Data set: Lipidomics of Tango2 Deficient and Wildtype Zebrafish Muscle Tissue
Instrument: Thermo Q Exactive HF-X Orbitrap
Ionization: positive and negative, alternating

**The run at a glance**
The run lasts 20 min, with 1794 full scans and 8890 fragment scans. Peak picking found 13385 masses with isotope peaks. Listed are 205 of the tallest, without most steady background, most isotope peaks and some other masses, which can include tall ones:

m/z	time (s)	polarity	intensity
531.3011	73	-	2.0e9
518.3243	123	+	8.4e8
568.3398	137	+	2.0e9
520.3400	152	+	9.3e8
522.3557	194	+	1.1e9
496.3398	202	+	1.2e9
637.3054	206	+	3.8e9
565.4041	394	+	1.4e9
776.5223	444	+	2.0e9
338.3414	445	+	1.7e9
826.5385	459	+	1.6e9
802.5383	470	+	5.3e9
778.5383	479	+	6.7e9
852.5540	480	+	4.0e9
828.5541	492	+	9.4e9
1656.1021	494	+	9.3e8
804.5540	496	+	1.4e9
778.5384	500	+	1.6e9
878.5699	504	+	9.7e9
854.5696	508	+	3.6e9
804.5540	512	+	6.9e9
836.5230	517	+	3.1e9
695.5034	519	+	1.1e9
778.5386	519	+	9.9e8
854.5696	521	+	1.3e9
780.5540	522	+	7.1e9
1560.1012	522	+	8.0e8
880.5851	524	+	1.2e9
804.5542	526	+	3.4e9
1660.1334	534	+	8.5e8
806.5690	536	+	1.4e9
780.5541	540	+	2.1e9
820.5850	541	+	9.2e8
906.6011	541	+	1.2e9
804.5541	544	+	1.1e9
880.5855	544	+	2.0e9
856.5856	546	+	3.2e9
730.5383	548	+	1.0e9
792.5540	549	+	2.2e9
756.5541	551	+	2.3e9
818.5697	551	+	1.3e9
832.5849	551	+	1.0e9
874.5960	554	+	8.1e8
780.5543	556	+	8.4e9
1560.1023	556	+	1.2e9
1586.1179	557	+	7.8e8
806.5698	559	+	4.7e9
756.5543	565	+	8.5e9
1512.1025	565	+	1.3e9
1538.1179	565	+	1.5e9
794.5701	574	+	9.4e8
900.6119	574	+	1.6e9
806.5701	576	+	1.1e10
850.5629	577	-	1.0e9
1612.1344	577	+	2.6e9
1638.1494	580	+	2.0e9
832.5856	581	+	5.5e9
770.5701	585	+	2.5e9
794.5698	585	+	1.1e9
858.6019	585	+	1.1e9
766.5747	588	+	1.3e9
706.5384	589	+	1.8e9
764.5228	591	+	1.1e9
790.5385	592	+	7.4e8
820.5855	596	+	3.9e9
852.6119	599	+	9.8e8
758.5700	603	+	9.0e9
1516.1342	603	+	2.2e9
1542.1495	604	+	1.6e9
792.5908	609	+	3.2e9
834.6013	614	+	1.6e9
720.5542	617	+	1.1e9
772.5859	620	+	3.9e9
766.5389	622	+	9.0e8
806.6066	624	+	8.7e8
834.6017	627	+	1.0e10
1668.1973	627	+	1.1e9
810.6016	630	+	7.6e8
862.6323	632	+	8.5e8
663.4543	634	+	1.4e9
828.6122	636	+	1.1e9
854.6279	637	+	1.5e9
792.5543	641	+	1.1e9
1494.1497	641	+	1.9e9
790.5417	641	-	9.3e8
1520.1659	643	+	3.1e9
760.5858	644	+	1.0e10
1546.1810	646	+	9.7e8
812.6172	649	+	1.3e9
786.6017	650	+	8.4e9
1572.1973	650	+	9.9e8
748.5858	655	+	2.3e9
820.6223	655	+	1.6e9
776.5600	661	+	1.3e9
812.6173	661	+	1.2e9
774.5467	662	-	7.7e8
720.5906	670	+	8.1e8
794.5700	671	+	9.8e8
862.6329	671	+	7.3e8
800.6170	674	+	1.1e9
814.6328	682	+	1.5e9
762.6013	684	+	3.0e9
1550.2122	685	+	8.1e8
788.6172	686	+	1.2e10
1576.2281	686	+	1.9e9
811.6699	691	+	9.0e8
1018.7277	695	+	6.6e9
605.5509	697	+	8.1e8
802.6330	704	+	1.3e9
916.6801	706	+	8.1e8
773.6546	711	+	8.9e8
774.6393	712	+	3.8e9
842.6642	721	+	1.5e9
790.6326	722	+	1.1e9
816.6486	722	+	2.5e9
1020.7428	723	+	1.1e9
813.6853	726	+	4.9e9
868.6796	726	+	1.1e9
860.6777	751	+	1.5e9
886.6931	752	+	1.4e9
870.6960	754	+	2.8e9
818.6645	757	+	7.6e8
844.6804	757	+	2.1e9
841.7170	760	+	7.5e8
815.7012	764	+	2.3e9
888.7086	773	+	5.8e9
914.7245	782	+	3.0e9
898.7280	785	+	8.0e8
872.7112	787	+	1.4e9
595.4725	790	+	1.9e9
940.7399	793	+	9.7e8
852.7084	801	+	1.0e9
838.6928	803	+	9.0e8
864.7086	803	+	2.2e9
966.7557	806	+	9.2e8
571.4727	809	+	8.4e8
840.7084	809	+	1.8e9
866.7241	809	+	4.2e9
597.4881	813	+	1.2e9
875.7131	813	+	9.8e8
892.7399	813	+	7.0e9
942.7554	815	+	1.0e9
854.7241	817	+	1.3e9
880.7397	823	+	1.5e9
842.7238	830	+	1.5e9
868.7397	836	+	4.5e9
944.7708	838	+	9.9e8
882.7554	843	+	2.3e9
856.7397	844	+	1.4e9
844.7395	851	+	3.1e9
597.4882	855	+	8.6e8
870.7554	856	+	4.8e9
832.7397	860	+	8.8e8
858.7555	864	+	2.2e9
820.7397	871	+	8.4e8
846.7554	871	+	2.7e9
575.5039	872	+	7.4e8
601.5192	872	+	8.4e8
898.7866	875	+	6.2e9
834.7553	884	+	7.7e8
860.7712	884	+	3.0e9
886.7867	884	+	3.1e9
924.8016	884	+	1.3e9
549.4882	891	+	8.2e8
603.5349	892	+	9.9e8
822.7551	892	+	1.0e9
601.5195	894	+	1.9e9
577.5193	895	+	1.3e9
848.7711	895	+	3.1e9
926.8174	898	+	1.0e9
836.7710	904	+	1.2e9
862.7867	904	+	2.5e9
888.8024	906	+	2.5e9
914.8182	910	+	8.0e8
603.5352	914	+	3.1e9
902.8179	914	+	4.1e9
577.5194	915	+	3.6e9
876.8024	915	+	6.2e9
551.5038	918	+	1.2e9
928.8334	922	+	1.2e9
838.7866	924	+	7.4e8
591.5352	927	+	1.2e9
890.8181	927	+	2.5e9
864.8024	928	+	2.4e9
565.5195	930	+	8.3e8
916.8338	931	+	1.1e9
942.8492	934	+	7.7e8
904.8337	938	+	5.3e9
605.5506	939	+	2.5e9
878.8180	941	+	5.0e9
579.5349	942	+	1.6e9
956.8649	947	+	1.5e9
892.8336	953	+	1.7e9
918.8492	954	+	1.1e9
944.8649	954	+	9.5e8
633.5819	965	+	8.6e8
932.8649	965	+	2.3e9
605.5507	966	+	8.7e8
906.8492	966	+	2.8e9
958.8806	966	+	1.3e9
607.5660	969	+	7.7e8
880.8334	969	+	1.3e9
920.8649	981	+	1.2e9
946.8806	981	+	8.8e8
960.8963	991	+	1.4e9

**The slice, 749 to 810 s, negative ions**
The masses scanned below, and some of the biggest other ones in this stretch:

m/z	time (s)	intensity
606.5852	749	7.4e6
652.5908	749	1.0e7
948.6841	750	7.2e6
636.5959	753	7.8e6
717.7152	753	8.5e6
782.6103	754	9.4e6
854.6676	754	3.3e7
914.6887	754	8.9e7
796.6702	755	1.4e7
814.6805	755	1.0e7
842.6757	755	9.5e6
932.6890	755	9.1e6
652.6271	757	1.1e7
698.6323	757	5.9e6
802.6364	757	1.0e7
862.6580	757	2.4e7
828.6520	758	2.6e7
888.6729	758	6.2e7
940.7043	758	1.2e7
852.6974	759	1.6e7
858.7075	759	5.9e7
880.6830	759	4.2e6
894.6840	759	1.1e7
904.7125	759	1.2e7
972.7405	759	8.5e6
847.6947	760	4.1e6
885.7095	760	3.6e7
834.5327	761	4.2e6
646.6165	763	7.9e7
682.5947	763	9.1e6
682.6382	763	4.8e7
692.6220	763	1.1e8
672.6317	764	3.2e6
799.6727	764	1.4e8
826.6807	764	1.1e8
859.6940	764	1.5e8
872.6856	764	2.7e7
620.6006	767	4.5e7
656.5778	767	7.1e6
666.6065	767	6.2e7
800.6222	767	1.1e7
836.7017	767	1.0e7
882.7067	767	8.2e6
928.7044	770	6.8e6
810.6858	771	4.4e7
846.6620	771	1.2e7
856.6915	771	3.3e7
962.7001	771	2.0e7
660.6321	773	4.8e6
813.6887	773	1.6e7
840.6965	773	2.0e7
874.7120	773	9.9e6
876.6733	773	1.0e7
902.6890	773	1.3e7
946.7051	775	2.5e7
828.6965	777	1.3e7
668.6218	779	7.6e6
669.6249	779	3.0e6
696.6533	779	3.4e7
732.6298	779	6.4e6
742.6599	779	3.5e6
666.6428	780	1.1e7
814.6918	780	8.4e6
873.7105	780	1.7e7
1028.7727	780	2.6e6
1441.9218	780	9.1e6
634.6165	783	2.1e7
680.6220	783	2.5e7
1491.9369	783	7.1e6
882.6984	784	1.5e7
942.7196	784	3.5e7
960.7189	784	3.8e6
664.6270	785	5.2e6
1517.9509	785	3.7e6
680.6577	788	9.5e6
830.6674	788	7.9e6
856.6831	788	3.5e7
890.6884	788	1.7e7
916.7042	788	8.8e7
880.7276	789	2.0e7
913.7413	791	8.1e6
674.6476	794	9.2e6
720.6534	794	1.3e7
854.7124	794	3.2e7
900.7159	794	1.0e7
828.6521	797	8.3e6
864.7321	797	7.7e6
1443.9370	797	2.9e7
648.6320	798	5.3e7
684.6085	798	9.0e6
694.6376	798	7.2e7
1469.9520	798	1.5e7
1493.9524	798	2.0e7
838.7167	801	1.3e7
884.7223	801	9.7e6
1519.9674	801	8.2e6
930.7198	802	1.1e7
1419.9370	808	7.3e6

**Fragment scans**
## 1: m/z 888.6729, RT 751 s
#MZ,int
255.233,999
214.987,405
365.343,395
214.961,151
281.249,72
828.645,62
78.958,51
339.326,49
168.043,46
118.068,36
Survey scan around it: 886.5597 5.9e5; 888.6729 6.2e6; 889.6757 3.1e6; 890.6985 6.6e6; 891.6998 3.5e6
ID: Best ion formula, uncertain: C49H95NO10P-.
Fragment ions: 214.961: C3H4O9P-; 255.233: C16H31O2-; 281.249: C18H33O2-; 365.343: C24H45O2-

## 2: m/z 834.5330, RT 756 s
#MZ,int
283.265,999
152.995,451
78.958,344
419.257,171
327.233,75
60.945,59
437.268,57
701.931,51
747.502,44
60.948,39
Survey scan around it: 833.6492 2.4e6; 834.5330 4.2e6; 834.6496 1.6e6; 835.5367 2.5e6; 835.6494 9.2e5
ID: C46H77NO10P-; most likely C46H78NO10P as [M-H]-. No structure assigned.
Fragment ions: 283.265: C18H35O2-; 419.257: C21H40O6P-; 437.268: C21H42O7P-; 747.502: C43H72O8P- loss of C3H5NO2

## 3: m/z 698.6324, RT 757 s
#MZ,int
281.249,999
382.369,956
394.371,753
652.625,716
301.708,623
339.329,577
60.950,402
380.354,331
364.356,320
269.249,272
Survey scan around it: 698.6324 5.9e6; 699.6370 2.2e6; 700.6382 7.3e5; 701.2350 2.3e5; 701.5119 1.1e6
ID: Composition C42H84NO6-; not identified further. Class: Sphingolipids.
Fragment ions: 269.249: C17H33O2-; 281.249: C18H33O2-; 339.329: C22H43O2-; 380.354: C24H46NO2-; 382.369: C24H48NO2-; 394.371: C25H48NO2-

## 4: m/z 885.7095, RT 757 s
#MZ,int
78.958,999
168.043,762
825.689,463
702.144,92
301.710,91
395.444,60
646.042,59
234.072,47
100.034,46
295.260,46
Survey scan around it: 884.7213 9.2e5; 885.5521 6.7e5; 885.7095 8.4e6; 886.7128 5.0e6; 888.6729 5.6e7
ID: [M+HCOO]- of SM 44:2;O2, C49H97N2O6P (rule-based lipid annotation).
Fragment ions: 168.043: C8H8O4-•; 825.689: C48H94N2O6P- loss of C2H4O2

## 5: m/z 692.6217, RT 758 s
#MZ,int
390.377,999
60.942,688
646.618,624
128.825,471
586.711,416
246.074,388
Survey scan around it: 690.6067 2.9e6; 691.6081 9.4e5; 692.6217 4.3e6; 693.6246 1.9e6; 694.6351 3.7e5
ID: Best ion formula, uncertain: C43H82NO5-. Some main peaks are unassigned, so the spectrum may be mixed.

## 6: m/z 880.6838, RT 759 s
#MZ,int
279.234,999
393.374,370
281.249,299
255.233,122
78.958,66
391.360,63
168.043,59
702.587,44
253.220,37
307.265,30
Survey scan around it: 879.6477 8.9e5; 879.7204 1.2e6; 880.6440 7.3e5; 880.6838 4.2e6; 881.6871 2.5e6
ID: Best ion formula, uncertain: C51H95NO8P-. Another ion of the same compound would help confirm this.
Fragment ions: 168.043: C4H11NO4P-; 255.233: C16H31O2-; 279.234: C18H31O2-; 281.249: C18H33O2-; 391.360: C26H47O2-; 393.374: C26H49O2-

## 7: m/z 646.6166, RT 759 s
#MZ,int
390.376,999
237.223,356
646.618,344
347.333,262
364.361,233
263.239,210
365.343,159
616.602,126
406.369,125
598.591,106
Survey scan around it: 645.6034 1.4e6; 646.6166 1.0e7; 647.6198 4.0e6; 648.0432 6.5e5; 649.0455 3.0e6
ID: Comes out with scan 5, and together they fit one molecule, C42H81NO3, as [M+HCOO]- there and [M-H]- here. That would make the ion C42H80NO3-.
Fragment ions: 237.223: C16H29O-; 263.239: C18H31O-; 347.333: C24H43O-; 364.361: C24H46NO-; 365.343: C24H45O2-; 390.376: C26H48NO-; 406.369: C26H48NO2-; 646.618: precursor

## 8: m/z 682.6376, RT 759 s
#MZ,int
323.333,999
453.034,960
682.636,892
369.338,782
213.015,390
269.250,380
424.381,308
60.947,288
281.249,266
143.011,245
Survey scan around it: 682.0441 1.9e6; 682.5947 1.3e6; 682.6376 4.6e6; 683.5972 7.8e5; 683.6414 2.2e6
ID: Composition C42H84NO5-; not identified further. This scan alone may not settle the call.

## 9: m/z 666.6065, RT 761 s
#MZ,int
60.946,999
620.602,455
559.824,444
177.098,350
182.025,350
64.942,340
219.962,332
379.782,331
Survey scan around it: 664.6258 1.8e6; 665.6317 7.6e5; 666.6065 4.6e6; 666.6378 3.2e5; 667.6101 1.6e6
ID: Best ion formula, uncertain: C41H80NO5-. This scan alone may not settle the call. Some main peaks are unassigned, so the spectrum may be mixed.

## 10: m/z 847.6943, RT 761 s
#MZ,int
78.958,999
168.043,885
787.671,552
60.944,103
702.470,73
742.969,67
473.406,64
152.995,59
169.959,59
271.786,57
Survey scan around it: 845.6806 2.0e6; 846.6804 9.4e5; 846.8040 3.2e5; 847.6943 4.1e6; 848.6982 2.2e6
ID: Lipid: SM 41:0;O2 (C46H95N2O6P, [M+HCOO]-).
Fragment ions: 168.043: C8H8O4-•; 787.671: C45H92N2O6P- loss of C2H4O2

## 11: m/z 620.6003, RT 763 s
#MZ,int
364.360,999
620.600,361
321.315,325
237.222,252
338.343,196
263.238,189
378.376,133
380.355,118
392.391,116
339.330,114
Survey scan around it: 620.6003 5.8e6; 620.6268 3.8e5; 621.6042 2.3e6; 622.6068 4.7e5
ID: Appears at about the same time as scan 9, and together they fit one molecule, C40H79NO3, as [M+HCOO]- there and [M-H]- here. Tentatively the lipid Cer 40:1;O2 (C40H79NO3, [M-H]-).
Fragment ions: 338.343: C22H44NO-; 364.360: C24H46NO-; 378.376: C25H48NO-; 380.355: C24H46NO2-; 392.391: C26H50NO-; 620.600: precursor

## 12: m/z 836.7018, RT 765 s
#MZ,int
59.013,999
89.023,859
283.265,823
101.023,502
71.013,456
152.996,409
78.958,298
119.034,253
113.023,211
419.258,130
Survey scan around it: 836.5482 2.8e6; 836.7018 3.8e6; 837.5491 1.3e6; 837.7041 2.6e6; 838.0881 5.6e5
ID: Best ion formula, uncertain: C50H94NO8-. Another ion of the same compound would help confirm this.

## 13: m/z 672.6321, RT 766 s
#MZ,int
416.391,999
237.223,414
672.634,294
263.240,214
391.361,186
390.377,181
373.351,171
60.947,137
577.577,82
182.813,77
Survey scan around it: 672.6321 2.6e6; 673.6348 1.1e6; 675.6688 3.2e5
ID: [M-H]- of Cer 44:3;O2, C44H83NO3.
Fragment ions: 237.223: C16H29O-; 263.240: C18H31O-; 390.377: C26H48NO-; 391.361: C26H47O2-; 416.391: C28H50NO-; 577.577: C42H73-; 672.634: precursor

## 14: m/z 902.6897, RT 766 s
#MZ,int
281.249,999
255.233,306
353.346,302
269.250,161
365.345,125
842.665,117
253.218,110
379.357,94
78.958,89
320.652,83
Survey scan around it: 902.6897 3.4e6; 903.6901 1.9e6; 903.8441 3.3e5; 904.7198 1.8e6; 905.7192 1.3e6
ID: PC 41:1, C49H96NO8P, [M+HCOO]-; phosphatidylcholine by its class-specific fragments.
Fragment ions: 253.218: C16H29O2-; 269.250: C17H33O2-; 281.249: C18H33O2-; 353.346: C23H45O2-; 365.345: C24H45O2-; 842.665: C48H93NO8P- loss of C2H4O2

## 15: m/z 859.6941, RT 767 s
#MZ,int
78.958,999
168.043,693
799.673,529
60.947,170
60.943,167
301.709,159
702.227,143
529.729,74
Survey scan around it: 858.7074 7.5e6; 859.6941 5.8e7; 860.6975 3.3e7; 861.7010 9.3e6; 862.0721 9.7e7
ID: SM 42:1;O2, C47H95N2O6P, [M+HCOO]-; sphingomyelin by its class-specific fragments.
Fragment ions: 168.043: C8H8O4-•; 799.673: C46H92N2O6P- loss of C2H4O2

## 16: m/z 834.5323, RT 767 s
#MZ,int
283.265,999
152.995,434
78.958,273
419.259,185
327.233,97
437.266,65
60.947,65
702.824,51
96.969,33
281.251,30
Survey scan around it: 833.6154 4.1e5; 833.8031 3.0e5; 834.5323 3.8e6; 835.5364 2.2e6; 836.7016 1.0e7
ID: C46H77NO10P-; most likely C46H78NO10P as [M-H]-. No structure assigned. Class: Glycerophospholipids.
Fragment ions: 283.265: C18H35O2-; 419.259: C21H40O6P-

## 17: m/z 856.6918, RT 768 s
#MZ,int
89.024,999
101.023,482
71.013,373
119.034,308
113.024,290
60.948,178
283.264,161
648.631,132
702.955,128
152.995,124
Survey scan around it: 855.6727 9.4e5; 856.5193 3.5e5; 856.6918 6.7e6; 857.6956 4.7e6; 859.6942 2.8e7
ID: Best ion formula, uncertain: C49H94NO10-.

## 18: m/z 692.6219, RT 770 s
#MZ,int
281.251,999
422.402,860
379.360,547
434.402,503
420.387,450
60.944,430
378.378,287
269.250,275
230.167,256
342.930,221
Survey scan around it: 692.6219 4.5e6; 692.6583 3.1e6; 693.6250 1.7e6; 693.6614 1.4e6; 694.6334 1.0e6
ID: Best ion formula, uncertain: C43H82NO5-. This scan alone may not settle the call.
Fragment ions: 269.250: C17H33O2-; 281.251: C18H33O2-; 379.360: C25H47O2-; 420.387: C27H50NO2-; 422.402: C27H52NO2-; 434.402: C28H52NO2-

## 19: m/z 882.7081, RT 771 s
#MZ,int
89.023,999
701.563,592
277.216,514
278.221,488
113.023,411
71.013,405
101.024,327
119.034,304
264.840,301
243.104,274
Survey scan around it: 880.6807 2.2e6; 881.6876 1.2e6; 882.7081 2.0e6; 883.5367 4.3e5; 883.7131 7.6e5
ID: Best ion formula, uncertain: C51H96NO10-. This scan alone may not settle the call.

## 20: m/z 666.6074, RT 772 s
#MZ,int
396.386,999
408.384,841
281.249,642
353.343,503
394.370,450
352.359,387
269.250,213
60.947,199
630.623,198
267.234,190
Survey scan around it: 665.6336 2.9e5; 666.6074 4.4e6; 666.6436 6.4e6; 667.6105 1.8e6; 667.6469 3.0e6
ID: Appears at about the same time as scan 11, and together they fit one molecule, C40H79NO3, as [M-H]- there and [M+HCOO]- here. The ion is then C41H80NO5-.
Fragment ions: 267.234: C17H31O2-; 269.250: C17H33O2-; 281.249: C18H33O2-; 352.359: C23H46NO-; 353.343: C23H45O2-; 394.370: C25H48NO2-; 396.386: C25H50NO2-

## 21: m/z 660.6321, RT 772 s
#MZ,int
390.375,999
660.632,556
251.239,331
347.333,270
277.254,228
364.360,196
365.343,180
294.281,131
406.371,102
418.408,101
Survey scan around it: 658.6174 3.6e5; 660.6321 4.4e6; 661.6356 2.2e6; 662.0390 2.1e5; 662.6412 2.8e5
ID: Composition C43H82NO3-; not identified further. Class: Sphingolipids.
Fragment ions: 251.239: C17H31O-; 277.254: C19H33O-; 294.281: C19H36NO-; 347.333: C24H43O-; 364.360: C24H46NO-; 365.343: C24H45O2-; 390.375: C26H48NO-; 406.371: C26H48NO2-; 418.408: C28H52NO-; 660.632: precursor

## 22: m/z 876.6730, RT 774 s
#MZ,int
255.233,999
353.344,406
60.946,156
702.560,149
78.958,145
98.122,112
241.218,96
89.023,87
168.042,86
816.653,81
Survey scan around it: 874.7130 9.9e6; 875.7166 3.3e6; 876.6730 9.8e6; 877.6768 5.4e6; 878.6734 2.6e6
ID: [M+HCOO]- of PC 16:0_23:0, C47H94NO8P (rule-based lipid annotation).
Fragment ions: 241.218: C15H29O2-; 255.233: C16H31O2-; 353.344: C23H45O2-; 816.653: C46H91NO8P- loss of C2H4O2

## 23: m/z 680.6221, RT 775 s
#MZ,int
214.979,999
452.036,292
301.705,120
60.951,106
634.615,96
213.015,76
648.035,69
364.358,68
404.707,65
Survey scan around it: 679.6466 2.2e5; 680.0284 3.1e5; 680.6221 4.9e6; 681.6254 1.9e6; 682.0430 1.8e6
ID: Reads as inorganic or metal-containing ion.

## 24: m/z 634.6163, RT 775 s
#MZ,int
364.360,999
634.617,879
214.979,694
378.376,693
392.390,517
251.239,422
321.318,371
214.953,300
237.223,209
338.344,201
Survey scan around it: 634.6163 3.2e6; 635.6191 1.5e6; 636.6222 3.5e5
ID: C41H80NO3-; most likely C41H81NO3 as [M-H]-. No structure assigned. Class: Sphingolipids.
Fragment ions: 237.223: C16H29O-; 251.239: C17H31O-; 321.318: C22H41O-; 338.344: C22H44NO-; 364.360: C24H46NO-; 378.376: C25H48NO-; 392.390: C26H50NO-; 634.617: precursor

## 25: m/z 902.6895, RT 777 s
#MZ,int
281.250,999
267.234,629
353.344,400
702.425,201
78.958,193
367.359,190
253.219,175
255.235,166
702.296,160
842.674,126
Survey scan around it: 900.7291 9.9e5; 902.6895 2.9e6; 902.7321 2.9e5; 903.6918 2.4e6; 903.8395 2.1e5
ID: PC 41:1, C49H96NO8P, [M+HCOO]-; phosphatidylcholine by its class-specific fragments.
Fragment ions: 253.219: C16H29O2-; 255.235: C16H31O2-; 267.234: C17H31O2-; 281.250: C18H33O2-; 353.344: C23H45O2-; 367.359: C24H47O2-

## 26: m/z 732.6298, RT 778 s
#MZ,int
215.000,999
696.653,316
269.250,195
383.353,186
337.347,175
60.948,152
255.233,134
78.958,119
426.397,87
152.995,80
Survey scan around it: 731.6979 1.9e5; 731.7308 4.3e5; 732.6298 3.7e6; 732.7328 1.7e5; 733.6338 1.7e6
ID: Composition C43H87ClNO5-; not identified further. Another ion of the same compound would help confirm this.

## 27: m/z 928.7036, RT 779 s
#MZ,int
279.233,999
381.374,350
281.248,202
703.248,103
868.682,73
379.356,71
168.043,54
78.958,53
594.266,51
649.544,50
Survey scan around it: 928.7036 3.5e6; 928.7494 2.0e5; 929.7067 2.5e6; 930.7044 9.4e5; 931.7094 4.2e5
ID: PC 18:2_25:0, C51H98NO8P, [M+HCOO]-; phosphatidylcholine by its class-specific fragments.
Fragment ions: 279.233: C18H31O2-; 381.374: C25H49O2-; 649.544: C40H73O6-; 868.682: C50H95NO8P- loss of C2H4O2

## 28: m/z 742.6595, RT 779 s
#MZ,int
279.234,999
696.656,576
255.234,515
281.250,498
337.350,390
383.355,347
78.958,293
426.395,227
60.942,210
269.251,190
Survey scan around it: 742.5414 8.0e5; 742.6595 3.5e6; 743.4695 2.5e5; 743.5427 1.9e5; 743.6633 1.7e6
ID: Appears at about the same time as scan 26, and the two masses fit one molecule, C43H87NO5, as [M+Cl]- there and [M+HCOO]- here. The ion is then C44H88NO7-.
Fragment ions: 255.234: C16H31O2-; 269.251: C17H33O2-; 279.234: C18H31O2-; 281.250: C18H33O2-; 337.350: C23H45O-; 383.355: C24H47O3-; 696.656: C43H86NO5- loss of CH2O2

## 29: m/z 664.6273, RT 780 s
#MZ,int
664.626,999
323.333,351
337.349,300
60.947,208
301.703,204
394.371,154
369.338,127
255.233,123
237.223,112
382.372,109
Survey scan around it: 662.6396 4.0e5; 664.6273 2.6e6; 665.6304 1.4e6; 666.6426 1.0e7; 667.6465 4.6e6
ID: Tentatively the lipid Cer 42:1;O3 (C42H83NO4, [M-H]-). This scan alone may not settle the call.
Fragment ions: 237.223: C16H29O-; 255.233: C16H31O2-; 323.333: C22H43O-; 337.349: C23H45O-; 369.338: C23H45O3-; 382.372: C24H48NO2-; 394.371: C25H48NO2-; 664.626: precursor

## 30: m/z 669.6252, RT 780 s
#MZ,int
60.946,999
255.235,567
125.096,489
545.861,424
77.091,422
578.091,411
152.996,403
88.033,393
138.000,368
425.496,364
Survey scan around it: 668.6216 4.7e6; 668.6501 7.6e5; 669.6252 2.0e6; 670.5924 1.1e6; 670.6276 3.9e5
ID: Best ion formula, uncertain: C41H82NO5-. What was isolated is the M+1 isotope of that ion.

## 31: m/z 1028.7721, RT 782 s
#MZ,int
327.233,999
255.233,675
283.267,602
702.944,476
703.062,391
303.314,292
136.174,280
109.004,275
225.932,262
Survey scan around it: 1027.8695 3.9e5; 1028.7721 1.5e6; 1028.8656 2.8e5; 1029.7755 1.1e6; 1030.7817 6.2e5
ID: Best ion formula, uncertain: C61H107NO9P-. This scan alone may not settle the call.

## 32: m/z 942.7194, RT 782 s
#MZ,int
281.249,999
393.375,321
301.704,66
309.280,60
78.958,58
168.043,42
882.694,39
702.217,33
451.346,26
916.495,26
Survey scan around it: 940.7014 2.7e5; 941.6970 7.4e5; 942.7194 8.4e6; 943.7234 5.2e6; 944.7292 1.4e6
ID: Lipid: PC 18:1_26:1 (C52H100NO8P, [M+HCOO]-). Double-bond positions are not determined.
Fragment ions: 281.249: C18H33O2-; 309.280: C20H37O2-; 393.375: C26H49O2-

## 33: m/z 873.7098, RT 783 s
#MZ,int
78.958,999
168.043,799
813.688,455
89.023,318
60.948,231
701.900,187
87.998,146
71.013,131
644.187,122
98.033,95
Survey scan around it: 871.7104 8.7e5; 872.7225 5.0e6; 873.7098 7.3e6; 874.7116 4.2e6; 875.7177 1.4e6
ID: [M+HCOO]- of SM 43:1;O2, C48H97N2O6P (rule-based lipid annotation).
Fragment ions: 168.043: C4H11NO4P-; 813.688: C47H94N2O6P- loss of C2H4O2

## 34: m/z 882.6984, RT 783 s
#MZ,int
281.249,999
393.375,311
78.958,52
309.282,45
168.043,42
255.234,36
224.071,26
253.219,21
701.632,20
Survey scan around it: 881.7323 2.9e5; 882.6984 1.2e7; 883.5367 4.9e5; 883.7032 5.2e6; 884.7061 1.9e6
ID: Composition C51H97NO8P-; not identified further. Another ion of the same compound would help confirm this.
Fragment ions: 168.043: C4H11NO4P-; 281.249: C18H33O2-; 309.282: C20H37O2-; 393.375: C26H49O2-

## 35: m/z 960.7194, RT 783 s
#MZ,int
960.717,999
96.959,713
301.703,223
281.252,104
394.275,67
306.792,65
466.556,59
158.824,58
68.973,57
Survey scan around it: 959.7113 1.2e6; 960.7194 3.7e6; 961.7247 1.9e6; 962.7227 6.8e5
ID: Best ion formula, uncertain: C53H102NO11S-.

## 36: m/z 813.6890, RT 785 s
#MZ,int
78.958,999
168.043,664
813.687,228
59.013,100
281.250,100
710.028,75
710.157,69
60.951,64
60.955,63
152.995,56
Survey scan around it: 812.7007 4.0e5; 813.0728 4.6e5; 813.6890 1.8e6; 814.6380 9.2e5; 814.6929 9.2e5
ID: Best ion formula, uncertain: C47H94N2O6P-.

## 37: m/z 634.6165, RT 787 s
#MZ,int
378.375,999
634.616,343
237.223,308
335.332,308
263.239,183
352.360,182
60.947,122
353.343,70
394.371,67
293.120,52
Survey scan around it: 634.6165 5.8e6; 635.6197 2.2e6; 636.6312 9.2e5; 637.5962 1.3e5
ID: C41H80NO3-; most likely C41H81NO3 as [M-H]-. No structure assigned. Class: Sphingolipids.
Fragment ions: 237.223: C16H29O-; 263.239: C18H31O-; 352.360: C23H46NO-; 353.343: C23H45O2-; 378.375: C25H48NO-; 394.371: C25H48NO2-; 634.616: precursor

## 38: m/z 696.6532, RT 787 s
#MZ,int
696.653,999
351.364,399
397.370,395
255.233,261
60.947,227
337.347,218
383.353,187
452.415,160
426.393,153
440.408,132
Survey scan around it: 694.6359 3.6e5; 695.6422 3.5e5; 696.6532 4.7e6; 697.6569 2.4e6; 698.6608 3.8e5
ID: Appears at about the same time as scan 26, and together they fit one molecule, C43H87NO5, as [M+Cl]- there and [M-H]- here. That would make the ion C43H86NO5-.

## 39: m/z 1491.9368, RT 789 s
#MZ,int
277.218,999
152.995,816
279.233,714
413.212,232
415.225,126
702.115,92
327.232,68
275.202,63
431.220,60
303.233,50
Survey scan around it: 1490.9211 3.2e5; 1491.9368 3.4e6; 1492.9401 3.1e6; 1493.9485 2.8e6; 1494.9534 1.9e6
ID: Best ion formula, uncertain: C83H138NaO17P2-. Another ion of the same compound would help confirm this.
Fragment ions: 275.202: C18H27O2-; 277.218: C18H29O2-; 279.233: C18H31O2-; 415.225: C19H37NaO6P-; 431.220: C19H37NaO7P-

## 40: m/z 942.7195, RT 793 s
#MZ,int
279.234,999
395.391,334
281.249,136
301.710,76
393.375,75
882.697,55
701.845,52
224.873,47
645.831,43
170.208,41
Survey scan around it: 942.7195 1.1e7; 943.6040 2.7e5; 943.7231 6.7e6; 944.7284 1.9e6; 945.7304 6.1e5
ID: phosphatidylcholine; PC 18:2_26:0; C52H100NO8P; [M+HCOO]-.
Fragment ions: 279.234: C18H31O2-; 393.375: C26H49O2-; 395.391: C26H51O2-; 882.697: C51H97NO8P- loss of C2H4O2

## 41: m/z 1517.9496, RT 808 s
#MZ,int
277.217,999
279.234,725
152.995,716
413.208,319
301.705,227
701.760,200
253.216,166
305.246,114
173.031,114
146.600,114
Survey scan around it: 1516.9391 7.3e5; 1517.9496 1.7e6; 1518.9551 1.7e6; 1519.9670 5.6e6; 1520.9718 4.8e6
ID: Best ion formula, uncertain: C85H140NaO17P2-. Another ion of the same compound would help confirm this.
Fragment ions: 253.216: C14H30NaO2-; 277.217: C16H30NaO2-; 279.234: C18H31O2-; 413.208: C19H35NaO6P-

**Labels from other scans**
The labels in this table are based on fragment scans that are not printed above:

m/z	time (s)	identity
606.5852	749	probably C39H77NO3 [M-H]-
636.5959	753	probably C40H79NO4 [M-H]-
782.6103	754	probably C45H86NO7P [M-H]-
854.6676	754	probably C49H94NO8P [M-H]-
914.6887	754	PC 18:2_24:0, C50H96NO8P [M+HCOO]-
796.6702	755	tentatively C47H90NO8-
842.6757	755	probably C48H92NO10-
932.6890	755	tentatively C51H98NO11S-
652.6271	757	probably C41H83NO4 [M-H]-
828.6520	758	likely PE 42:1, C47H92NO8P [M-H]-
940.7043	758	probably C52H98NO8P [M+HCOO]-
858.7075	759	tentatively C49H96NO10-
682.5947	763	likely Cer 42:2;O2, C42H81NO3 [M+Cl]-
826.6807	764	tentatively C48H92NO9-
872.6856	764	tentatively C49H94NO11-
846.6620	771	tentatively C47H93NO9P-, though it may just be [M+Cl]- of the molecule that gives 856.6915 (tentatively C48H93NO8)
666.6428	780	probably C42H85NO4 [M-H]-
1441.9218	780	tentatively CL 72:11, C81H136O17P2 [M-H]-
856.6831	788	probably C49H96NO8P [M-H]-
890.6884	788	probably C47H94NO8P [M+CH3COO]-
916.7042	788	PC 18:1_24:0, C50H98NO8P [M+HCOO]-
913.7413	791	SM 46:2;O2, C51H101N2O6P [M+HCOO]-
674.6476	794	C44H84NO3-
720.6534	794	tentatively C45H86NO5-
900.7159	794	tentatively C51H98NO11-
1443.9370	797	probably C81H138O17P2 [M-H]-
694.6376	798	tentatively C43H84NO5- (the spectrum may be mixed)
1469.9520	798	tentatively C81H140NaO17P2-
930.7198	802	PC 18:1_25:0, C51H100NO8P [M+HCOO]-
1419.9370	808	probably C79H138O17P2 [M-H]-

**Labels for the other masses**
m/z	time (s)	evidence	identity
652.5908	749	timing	probably [M+HCOO]- of the molecule that gives 606.5852 (C39H77NO3)
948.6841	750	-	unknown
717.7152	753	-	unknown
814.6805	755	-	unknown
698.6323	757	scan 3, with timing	probably [M+HCOO]- of the molecule that gives 652.6271 (C41H83NO4)
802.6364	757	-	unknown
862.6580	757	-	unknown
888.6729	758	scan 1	tentatively C49H95NO10P-
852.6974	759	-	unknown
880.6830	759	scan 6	tentatively C51H95NO8P-
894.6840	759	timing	probably [M+Cl]- of the molecule that gives 858.7075 (tentatively C49H97NO10)
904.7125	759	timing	probably [M+HCOO]- of the molecule that gives 858.7075 (tentatively C49H97NO10)
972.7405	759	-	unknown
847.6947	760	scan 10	SM 41:0;O2, C46H95N2O6P [M+HCOO]-
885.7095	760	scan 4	SM 44:2;O2, C49H97N2O6P [M+HCOO]-
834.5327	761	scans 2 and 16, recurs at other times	probably C46H78NO10P [M-H]- (perhaps background, or a peak's tail)
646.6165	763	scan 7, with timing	probably [M-H]- of the molecule that gives 682.5947 (likely Cer 42:2;O2)
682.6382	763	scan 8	probably C42H84NO5-
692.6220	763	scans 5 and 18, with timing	probably [M+HCOO]- of the molecule that gives 682.5947 (likely Cer 42:2;O2)
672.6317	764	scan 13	Cer 44:3;O2, C44H83NO3 [M-H]-
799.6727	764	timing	probably an in-source fragment of the molecule that gives 859.6940 (SM 42:1;O2)
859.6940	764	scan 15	SM 42:1;O2, C47H95N2O6P [M+HCOO]-
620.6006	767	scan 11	tentatively Cer 40:1;O2, C40H79NO3 [M-H]-
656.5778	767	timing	probably [M+Cl]- of the molecule that gives 620.6006 (tentatively Cer 40:1;O2)
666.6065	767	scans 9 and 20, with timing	probably [M+HCOO]- of the molecule that gives 620.6006 (tentatively Cer 40:1;O2)
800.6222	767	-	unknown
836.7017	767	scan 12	tentatively C50H94NO8-
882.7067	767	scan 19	tentatively C51H96NO10-
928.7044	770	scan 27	PC 18:2_25:0, C51H98NO8P [M+HCOO]-
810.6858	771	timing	probably [M-H]- of the molecule that gives 856.6915 (tentatively C48H93NO8)
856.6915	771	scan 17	tentatively C49H94NO10-, which with 810.6858 fits [M+HCOO]- of C48H93NO8
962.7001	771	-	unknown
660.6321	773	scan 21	C43H82NO3-
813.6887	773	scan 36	tentatively C47H94N2O6P-
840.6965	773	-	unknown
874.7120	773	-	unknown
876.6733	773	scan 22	PC 16:0_23:0, C47H94NO8P [M+HCOO]-
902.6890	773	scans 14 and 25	PC 41:1, C49H96NO8P [M+HCOO]-
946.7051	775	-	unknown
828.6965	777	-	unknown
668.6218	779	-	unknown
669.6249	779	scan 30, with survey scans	probably an isotope peak of 668.6218
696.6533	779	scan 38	probably C43H86NO5-, which with 742.6599 and 732.6298 fits [M-H]- of C43H87NO5
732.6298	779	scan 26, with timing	probably [M+Cl]- of the molecule that gives 696.6533 (C43H87NO5)
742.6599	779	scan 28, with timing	probably [M+HCOO]- of the molecule that gives 696.6533 (C43H87NO5)
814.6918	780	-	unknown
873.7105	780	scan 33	SM 43:1;O2, C48H97N2O6P [M+HCOO]-
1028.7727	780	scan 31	tentatively C61H107NO9P-
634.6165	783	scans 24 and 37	probably C41H81NO3 [M-H]-
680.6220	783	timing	probably [M+HCOO]- of the molecule that gives 634.6165 (C41H81NO3)
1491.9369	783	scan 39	tentatively C83H138NaO17P2-
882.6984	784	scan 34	probably C51H97NO8P-
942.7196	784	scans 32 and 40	PC 18:1_26:1, C52H100NO8P [M+HCOO]-
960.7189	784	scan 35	tentatively C53H102NO11S-
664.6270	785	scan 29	tentatively Cer 42:1;O3, C42H83NO4 [M-H]-
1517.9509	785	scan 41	tentatively C85H140NaO17P2-
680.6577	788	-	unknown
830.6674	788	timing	probably [M-H]- of the molecule that gives 890.6884 (C47H94NO8P)
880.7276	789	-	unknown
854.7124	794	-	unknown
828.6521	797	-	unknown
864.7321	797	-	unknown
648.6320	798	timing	probably [M-H]- of the molecule that gives 694.6376 (tentatively C42H83NO3)
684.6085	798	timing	probably [M+Cl]- of the molecule that gives 694.6376 (tentatively C42H83NO3)
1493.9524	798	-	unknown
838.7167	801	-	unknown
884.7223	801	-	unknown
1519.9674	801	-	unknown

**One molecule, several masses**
- At 749 s, 2 masses probably come from one molecule, C39H77NO3: 606.5852 [M-H]- and 652.5908 [M+HCOO]-.
- At 757 s, 2 masses probably come from one molecule, C41H83NO4: 652.6271 [M-H]- and 698.6323 [M+HCOO]-.
- At 759 s, 3 masses probably come from one molecule, C49H97NO10: 858.7075 [M-H]-, 904.7125 [M+HCOO]- and 894.6840 [M+Cl]-.
- At 763 s, 3 masses probably come from one molecule, likely Cer 42:2;O2 (C42H81NO3): 682.5947 [M+Cl]-, 646.6165 [M-H]- and 692.6220 [M+HCOO]-.
- At 764 s, 2 masses probably come from one molecule, SM 42:1;O2 (C47H95N2O6P): 859.6940 [M+HCOO]- and 799.6727 fragment.
- At 767 s, 3 masses probably come from one molecule, tentatively Cer 40:1;O2 (C40H79NO3): 620.6006 [M-H]-, 666.6065 [M+HCOO]- and 656.5778 [M+Cl]-.
- At 771 s, 2 masses probably come from one molecule, C48H93NO8: 856.6915 [M+HCOO]- and 810.6858 [M-H]-.
- At 779 s, 3 masses probably come from one molecule, C43H87NO5: 696.6533 [M-H]-, 742.6599 [M+HCOO]- and 732.6298 [M+Cl]-.
- At 783 s, 2 masses probably come from one molecule, C41H81NO3: 634.6165 [M-H]- and 680.6220 [M+HCOO]-.
- At 788 s, 2 masses probably come from one molecule, C47H94NO8P: 890.6884 [M+CH3COO]- and 830.6674 [M-H]-.
- At 798 s, 3 masses probably come from one molecule, C42H83NO3: 694.6376 [M+HCOO]-, 648.6320 [M-H]- and 684.6085 [M+Cl]-.